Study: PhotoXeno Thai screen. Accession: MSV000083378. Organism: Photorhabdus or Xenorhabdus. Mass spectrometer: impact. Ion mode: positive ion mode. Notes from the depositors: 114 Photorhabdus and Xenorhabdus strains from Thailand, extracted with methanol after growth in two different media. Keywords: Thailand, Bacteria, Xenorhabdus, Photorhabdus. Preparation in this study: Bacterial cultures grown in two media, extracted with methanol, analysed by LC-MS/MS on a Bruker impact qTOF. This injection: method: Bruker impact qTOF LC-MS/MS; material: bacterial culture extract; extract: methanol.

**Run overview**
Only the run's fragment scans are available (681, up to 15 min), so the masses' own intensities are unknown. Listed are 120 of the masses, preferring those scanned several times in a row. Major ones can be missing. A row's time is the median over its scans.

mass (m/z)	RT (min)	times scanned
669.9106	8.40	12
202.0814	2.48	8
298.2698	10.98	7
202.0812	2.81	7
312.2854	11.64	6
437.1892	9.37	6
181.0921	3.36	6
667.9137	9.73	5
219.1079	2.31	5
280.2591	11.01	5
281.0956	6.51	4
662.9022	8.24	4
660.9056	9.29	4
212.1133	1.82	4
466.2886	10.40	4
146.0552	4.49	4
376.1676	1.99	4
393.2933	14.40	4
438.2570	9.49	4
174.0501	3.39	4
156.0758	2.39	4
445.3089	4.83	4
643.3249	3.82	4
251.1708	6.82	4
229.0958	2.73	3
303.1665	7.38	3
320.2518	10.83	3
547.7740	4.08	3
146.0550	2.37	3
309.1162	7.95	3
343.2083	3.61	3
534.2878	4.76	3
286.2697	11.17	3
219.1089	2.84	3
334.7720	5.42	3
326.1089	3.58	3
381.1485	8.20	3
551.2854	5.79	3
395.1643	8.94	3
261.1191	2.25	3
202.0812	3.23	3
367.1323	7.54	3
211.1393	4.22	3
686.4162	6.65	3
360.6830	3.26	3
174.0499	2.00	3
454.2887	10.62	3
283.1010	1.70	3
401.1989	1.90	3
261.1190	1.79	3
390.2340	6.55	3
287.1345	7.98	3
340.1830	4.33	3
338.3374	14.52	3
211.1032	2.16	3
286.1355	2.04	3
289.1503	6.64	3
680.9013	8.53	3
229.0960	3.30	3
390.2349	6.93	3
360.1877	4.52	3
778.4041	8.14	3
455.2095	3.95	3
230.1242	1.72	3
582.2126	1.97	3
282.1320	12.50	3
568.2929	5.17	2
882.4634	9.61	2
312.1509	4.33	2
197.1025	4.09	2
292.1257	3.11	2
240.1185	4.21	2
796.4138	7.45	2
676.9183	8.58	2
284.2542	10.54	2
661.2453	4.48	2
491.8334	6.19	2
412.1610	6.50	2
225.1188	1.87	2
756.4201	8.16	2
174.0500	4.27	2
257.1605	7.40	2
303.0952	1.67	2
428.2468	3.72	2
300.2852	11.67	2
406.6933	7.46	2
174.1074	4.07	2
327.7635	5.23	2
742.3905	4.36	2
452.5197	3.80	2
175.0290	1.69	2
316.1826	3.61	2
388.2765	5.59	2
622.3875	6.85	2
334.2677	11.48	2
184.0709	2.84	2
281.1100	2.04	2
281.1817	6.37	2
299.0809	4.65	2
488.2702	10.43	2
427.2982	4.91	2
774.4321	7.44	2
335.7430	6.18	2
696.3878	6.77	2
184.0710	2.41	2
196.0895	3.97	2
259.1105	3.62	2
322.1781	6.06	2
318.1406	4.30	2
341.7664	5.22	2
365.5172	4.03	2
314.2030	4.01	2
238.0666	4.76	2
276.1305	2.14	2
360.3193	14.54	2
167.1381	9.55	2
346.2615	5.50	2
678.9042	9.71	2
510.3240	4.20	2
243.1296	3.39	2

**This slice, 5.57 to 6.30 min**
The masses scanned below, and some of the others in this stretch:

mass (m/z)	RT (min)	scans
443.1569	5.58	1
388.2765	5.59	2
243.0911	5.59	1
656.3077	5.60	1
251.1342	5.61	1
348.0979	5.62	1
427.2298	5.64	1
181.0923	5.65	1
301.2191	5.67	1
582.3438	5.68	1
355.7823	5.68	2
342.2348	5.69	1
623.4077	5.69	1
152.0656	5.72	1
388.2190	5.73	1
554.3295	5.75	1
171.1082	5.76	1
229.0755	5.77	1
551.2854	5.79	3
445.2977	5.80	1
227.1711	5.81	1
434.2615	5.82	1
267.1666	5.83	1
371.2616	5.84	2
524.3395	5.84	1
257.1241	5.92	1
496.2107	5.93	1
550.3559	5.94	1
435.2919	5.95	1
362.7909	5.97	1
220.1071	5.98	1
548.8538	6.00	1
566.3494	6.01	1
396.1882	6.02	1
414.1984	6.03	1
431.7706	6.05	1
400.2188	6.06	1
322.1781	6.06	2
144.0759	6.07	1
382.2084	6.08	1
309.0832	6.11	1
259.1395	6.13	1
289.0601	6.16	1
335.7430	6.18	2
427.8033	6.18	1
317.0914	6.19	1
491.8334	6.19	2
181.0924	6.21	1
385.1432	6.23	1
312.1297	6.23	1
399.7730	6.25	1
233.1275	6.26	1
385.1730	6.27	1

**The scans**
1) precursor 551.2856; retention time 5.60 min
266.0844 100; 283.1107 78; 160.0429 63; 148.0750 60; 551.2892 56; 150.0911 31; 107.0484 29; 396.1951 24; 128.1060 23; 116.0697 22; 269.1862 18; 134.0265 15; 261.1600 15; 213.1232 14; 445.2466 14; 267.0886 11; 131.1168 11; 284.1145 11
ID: Small ions: 116.0697 C5H10NO2+. Tentative formulas, best first: C33H40N2NaO4+, score 0.45.

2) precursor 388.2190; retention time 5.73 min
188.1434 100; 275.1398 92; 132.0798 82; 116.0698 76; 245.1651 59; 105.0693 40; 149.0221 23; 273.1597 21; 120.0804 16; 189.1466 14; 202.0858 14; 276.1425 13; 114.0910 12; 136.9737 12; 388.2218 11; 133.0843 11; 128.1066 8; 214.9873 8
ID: Ion C21H30N3O4+, likely [M+H]+ of C21H29N3O4; structure open. Confidence 0.76.
Peak assignments:
105.0693 C8H9+
114.0910 C6H12NO+
116.0698 C5H10NO2+
120.0804 C8H10N+
128.1066 C7H14NO+
132.0798 C9H10N+
149.0221 C8H5O3+
188.1434 C13H18N+
202.0858 C12H12NO2+
245.1651 C15H21N2O+
273.1597 C16H21N2O2+
388.2218 C21H30N3O4+ (precursor)

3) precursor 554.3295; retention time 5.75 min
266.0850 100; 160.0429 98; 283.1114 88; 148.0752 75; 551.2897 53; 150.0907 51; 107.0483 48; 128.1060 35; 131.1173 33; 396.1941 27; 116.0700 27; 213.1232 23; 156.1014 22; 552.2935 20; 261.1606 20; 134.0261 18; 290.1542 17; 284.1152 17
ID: Ion formula probably C30H44N5O5+. Another ion of the same compound would help confirm this. Confidence 0.54.
Peak assignments:
107.0483 C7H7O+
116.0700 C5H10NO2+
128.1060 C7H14NO+
131.1173 C6H15N2O+
148.0752 C9H10NO+
150.0907 C9H12NO+
156.1014 C8H14NO2+
213.1232 C10H17N2O3+
266.0850 C10H12N5O4+
283.1114 C21H15O+
290.1542 C20H20NO+

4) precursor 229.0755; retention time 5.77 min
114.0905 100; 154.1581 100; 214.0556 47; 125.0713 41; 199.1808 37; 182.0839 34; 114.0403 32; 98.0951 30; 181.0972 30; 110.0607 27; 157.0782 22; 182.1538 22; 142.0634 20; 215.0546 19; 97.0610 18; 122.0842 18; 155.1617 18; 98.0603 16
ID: Ion formula probably C13H13N2S+. A better scan would help confirm this. Much of the strong signal is not assigned to this ion.

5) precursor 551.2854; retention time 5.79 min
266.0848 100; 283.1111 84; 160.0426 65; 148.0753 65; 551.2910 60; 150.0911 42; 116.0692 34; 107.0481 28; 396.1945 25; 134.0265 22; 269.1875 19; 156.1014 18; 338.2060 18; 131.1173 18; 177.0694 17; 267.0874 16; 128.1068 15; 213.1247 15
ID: Tentative formulas, best first: C33H40N2NaO4+, score 0.66. If right, neutral C33H40N2O4, [M+Na]+. If C33H40N2NaO4+: assigned ions: 283.1111 C21H15O+, 177.0694 C14H9+, 156.1014 C8H14NO2+, 150.0911 C9H12NO+, 148.0753 C9H10NO+, 131.1173 C6H15N2O+, 128.1068 C7H14NO+, 116.0692 C5H10NO2+, 107.0481 C7H7O+.

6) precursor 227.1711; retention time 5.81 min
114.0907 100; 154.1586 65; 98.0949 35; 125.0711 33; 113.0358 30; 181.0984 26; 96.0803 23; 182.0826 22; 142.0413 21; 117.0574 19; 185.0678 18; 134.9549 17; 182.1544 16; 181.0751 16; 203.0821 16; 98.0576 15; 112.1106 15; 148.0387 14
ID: The ion is C12H23N2O2+. A better scan would help confirm this. Confidence 0.92.
Peak assignments:
96.0803 C6H10N+
98.0576 C5H8NO+
98.0949 C6H12N+
112.1106 C7H14N+
113.0358 C4H5N2O2+
114.0907 C6H12NO+
125.0711 C6H9N2O+
154.1586 C10H20N+ (loss of C2H3NO2)
182.1544 C11H20NO+ (loss of CH3NO)

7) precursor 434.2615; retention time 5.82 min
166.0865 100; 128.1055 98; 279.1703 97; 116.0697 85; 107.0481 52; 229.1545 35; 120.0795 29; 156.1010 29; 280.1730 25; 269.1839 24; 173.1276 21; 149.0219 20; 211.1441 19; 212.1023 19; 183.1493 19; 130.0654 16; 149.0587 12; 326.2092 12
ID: Ion C23H36N3O5+, likely [M+H]+ of C23H35N3O5; structure open. Confidence 0.95.
Ranked candidates for C23H35N3O5 [M+H]+:
CC(=O)NC(CC(C)C)C(=O)NC(CC(C)C)C(=O)NC(C=O)Cc1ccc(O)cc1 (in silico) (0.13)
other (0.87)
Peak assignments:
107.0481 C7H7O+
116.0697 C5H10NO2+
120.0795 C8H10N+
128.1055 C7H14NO+
130.0654 C9H8N+
149.0219 C8H5O3+
149.0587 C9H9O2+
156.1010 C8H14NO2+
166.0865 C9H12NO2+
173.1276 C8H17N2O2+
183.1493 C10H19N2O+
211.1441 C11H19N2O2+
212.1023 C9H14N3O3+
229.1545 C11H21N2O3+
269.1839 C14H25N2O3+

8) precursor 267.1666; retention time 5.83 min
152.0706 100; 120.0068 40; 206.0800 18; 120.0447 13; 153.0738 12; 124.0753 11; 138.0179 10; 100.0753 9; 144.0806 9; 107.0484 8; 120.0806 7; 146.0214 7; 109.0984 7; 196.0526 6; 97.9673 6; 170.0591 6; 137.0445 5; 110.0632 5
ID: Tentative formulas, best first: C14H23N2O3+, score 0.12.

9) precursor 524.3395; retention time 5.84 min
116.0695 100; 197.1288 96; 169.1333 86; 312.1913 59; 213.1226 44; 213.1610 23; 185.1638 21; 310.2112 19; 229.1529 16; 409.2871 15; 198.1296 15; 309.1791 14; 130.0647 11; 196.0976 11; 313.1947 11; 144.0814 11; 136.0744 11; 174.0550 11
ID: [M+H]+ of C26H45N5O6; a weak lead is CC(C)CC(NC(=O)C(NC(=O)C1CCCN1C(=O)C(N)C(C)C)C(C)C)C(=O)N1CCCC1C(=O)O or something close to it. Confidence 0.51.
Peak assignments:
116.0695 C5H10NO2+
130.0647 C9H8N+
136.0744 C8H10NO+
144.0814 C10H10N+
169.1333 C9H17N2O+
174.0550 C10H8NO2+
185.1638 C10H21N2O+
196.0976 C10H14NO3+
197.1288 C10H17N2O2+
213.1226 C10H17N2O3+
229.1529 C11H21N2O3+
309.1791 C16H25N2O4+
310.2112 C16H28N3O3+
312.1913 C15H26N3O4+

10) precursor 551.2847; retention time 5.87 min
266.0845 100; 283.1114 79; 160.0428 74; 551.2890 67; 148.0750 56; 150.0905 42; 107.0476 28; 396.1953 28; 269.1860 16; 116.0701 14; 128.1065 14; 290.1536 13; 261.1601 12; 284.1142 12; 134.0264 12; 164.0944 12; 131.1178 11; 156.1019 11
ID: Small ions: 116.0701 C5H10NO2+. Tentative formulas, best first: C33H40N2NaO4+, score 0.50.

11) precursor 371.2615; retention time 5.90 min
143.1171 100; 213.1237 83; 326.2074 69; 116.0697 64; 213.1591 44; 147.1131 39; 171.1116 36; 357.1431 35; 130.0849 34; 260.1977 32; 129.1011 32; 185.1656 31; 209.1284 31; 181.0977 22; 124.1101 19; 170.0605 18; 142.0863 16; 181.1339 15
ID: Small ions: 116.0697 C5H10NO2+. Tentative formulas, best first: C18H35N4O4+, score 0.13.

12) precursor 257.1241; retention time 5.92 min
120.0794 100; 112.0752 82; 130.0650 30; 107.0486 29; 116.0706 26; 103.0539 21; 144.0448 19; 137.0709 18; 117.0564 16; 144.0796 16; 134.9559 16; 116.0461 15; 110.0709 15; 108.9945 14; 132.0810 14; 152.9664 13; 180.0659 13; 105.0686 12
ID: Small ions: 116.0706 C5H10NO2+. Tentative formulas, best first: C15H17N2O2+, score 0.44.

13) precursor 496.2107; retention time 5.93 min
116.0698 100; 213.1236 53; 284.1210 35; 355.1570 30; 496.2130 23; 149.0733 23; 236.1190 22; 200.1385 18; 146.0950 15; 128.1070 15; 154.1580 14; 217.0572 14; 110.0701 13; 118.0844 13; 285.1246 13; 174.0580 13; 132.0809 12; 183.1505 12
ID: Small ions: 154.1580 C10H20N+, 118.0844 C5H12NO2+, 116.0698 C5H10NO2+.

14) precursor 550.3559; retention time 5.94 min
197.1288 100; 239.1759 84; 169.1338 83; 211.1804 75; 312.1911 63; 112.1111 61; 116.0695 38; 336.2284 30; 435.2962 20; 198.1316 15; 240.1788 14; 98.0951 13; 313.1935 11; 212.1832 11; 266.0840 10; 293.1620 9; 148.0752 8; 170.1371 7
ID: Ion C28H48N5O6+, likely [M+H]+ of C28H47N5O6; structure open. A better scan would help confirm this. Confidence 0.87.
Peak assignments:
98.0951 C6H12N+
112.1111 C7H14N+
116.0695 C5H10NO2+
148.0752 C9H10NO+
169.1338 C9H17N2O+
197.1288 C10H17N2O2+
211.1804 C12H23N2O+
266.0840 C10H12N5O4+
336.2284 C18H30N3O3+
435.2962 C23H39N4O4+

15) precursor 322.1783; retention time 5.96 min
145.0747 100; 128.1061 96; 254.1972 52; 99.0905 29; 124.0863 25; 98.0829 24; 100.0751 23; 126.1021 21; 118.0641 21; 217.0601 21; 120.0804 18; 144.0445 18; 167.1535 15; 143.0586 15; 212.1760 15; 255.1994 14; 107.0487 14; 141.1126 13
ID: Small ions: 99.0905 C5H11N2+.

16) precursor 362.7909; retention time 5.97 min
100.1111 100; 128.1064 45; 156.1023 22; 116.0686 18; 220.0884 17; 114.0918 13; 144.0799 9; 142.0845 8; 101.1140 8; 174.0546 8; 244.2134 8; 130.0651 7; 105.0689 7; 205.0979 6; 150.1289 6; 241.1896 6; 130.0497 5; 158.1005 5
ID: Small ions: 116.0686 C5H10NO2+, 100.1111 C6H14N+.

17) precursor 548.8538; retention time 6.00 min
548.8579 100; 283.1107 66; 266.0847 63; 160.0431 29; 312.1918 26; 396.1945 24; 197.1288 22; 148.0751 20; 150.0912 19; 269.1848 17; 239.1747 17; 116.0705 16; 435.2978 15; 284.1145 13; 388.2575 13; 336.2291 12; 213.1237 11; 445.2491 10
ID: Small ions: 116.0705 C5H10NO2+.

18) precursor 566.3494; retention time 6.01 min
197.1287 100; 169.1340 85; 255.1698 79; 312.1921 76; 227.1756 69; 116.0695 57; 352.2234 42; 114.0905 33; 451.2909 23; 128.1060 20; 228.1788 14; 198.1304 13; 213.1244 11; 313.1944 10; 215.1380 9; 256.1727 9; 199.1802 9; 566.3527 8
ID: Ion C28H48N5O7+, likely [M+H]+ of C28H47N5O7; structure open. Confidence 0.96. Likely class: Polypeptides.
Peak assignments:
114.0905 C6H12NO+
116.0695 C5H10NO2+
128.1060 C7H14NO+
169.1340 C9H17N2O+
197.1287 C10H17N2O2+
199.1802 C11H23N2O+
215.1380 C10H19N2O3+
255.1698 C13H23N2O3+
352.2234 C18H30N3O4+
451.2909 C23H39N4O5+
566.3527 C28H48N5O7+ (precursor)

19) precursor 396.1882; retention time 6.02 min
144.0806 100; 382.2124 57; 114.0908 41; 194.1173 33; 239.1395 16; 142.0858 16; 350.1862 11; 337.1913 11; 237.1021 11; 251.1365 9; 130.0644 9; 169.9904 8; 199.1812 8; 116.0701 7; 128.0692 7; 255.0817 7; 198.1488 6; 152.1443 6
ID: Losses from the precursor: CH2O2 to 350.1862. Small ions: 152.1443 C10H18N+, 116.0701 C5H10NO2+.

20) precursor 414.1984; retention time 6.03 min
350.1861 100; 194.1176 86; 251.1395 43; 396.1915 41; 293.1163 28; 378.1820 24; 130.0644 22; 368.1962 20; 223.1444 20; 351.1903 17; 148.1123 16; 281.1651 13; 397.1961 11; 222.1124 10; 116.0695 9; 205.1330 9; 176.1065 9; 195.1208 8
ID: Ion formula probably C22H28N3O5+. Confidence 0.55.
Peak assignments:
116.0695 C5H10NO2+
130.0644 C9H8N+
148.1123 C10H14N+
176.1065 C11H14NO+
194.1176 C11H16NO2+
205.1330 C12H17N2O+
222.1124 C12H16NO3+
281.1651 C18H21N2O+
293.1163 C19H17O3+
350.1861 C21H24N3O2+ (loss of CH2O2 + H2O)
368.1962 C21H26N3O3+ (loss of CH2O2)
378.1820 C22H24N3O3+ (loss of 2 H2O)
396.1915 C22H26N3O4+ (loss of H2O)

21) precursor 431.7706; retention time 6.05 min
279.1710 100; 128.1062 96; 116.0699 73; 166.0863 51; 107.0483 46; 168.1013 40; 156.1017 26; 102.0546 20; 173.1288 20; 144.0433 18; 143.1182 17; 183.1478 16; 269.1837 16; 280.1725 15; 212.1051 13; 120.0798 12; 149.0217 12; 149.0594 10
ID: Small ions: 116.0699 C5H10NO2+, 102.0546 C4H8NO2+.

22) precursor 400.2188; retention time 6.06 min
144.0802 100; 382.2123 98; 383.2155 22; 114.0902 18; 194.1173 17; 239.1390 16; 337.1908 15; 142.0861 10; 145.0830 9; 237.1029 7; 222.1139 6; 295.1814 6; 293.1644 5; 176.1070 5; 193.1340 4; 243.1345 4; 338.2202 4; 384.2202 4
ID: Ion C22H30N3O4+, likely [M+H]+ of C22H29N3O4; structure open. Confidence 0.89.
Peak assignments:
114.0902 C6H12NO+
142.0861 C7H12NO2+
144.0802 C10H10N+
176.1070 C11H14NO+
193.1340 C11H17N2O+
194.1173 C11H16NO2+
237.1029 C15H13N2O+
293.1644 C19H21N2O+
295.1814 C19H23N2O+
337.1908 C21H25N2O2+ (loss of CH5NO2)
382.2123 C22H28N3O3+ (loss of H2O)

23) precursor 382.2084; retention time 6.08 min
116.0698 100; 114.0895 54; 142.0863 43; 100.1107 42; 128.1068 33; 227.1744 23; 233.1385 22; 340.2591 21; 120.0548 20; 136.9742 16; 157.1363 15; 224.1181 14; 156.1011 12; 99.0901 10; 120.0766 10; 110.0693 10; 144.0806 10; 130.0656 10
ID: Appears at about the same time as scan 22, and together they fit one molecule, C22H29N3O4, as [M+H]+ there and [M+H-H2O]+ here. So this ion is probably C22H28N3O3+.
Peak assignments:
99.0901 C5H11N2+
100.1107 C6H14N+
110.0693 C5H8N3+
114.0895 C6H12NO+
116.0698 C5H10NO2+
120.0548 C6H6N3+
120.0766 C3H10N3O2+
128.1068 C7H14NO+
130.0656 C9H8N+
142.0863 C7H12NO2+
144.0806 C10H10N+
156.1011 C8H14NO2+
224.1181 C14H14N3+
227.1744 C12H23N2O2+

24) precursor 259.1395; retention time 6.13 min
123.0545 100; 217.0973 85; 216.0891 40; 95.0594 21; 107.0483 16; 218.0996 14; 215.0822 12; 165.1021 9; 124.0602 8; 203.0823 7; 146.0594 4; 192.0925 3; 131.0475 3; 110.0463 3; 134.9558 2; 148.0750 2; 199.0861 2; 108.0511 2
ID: [M+H]+ of C15H18N2O2; best candidate, uncertain: lumizinone A, CC(C)Cc1ncc(Cc2ccc(O)cc2)[nH]c1=O. A better scan would help confirm this. Confidence 0.58.
Ranked candidates for C15H18N2O2 [M+H]+:
lumizinone A, CC(C)Cc1ncc(Cc2ccc(O)cc2)[nH]c1=O (0.58)
other (0.42)
Peak assignments:
95.0594 C5H7N2+
107.0483 C7H7O+
123.0545 C6H7N2O+
146.0594 C9H8NO+
165.1021 C9H13N2O+ (loss of C6H6O)
203.0823 C11H11N2O2+ (loss of C4H8)
215.0822 C12H11N2O2+ (loss of C3H8)
217.0973 C12H13N2O2+ (loss of C3H6)

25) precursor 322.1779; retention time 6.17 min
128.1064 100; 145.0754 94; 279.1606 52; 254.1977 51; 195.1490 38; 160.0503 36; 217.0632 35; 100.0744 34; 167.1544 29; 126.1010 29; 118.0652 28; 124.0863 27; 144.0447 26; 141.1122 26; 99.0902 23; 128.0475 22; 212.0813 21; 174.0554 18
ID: Small ions: 167.1544 C10H19N2+, 99.0902 C5H11N2+.

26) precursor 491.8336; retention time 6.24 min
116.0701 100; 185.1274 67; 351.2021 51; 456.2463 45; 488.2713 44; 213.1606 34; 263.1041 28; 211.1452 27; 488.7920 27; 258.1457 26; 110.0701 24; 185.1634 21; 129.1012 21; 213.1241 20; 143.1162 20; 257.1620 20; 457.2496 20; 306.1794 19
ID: Small ions: 116.0701 C5H10NO2+.

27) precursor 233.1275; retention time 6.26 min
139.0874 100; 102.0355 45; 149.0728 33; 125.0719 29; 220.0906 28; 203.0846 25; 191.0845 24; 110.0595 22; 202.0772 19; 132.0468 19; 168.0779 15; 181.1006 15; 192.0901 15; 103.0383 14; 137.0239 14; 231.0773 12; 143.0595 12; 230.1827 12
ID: Small ions: 139.0874 C7H11N2O+, 125.0719 C6H9N2O+.

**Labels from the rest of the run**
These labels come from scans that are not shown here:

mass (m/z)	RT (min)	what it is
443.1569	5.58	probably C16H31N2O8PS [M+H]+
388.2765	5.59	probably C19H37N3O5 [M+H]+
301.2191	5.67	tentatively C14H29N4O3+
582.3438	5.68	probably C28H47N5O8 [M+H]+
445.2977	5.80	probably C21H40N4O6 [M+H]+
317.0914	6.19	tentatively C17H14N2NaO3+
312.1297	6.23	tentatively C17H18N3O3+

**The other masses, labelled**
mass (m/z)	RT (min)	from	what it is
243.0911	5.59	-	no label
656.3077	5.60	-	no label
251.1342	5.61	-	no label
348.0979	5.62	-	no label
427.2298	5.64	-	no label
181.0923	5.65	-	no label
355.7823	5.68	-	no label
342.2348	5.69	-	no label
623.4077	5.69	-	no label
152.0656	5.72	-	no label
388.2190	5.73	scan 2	probably C21H29N3O4 [M+H]+
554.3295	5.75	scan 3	tentatively C30H44N5O5+
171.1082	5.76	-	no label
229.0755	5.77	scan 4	tentatively C13H13N2S+ (the spectrum may be mixed)
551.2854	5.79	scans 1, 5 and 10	no label
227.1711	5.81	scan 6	probably C12H23N2O2+
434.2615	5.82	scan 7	probably C23H35N3O5 [M+H]+
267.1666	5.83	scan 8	no label
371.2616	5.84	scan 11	no label
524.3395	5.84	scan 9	tentatively CC(C)CC(NC(=O)C(NC(=O)C1CCCN1C(=O)C(N)C(C)C)C(C)C)C(=O)N1CCCC1C(=O)O or an isomer, C26H45N5O6 [M+H]+
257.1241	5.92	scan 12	no label
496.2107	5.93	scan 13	no label
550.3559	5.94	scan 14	probably C28H47N5O6 [M+H]+
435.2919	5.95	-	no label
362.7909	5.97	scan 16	no label
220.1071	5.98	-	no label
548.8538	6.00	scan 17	no label
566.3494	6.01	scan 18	probably C28H47N5O7 [M+H]+
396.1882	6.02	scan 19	no label
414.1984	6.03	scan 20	tentatively C22H28N3O5+
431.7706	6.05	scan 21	no label
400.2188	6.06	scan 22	probably C22H29N3O4 [M+H]+
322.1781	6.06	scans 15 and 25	no label
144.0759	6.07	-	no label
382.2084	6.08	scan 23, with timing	probably [M+H-H2O]+ of the molecule that gives 400.2188 (C22H29N3O4)
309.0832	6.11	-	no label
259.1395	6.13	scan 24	tentatively lumizinone A, C15H18N2O2 [M+H]+
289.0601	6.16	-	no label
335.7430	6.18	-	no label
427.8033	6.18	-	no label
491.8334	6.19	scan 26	no label
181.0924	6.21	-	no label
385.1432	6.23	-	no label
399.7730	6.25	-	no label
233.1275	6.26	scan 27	no label
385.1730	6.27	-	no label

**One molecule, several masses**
- At 6.06 min, 2 masses probably come from one molecule, C22H29N3O4: 400.2188 [M+H]+ and 382.2084 [M+H-H2O]+.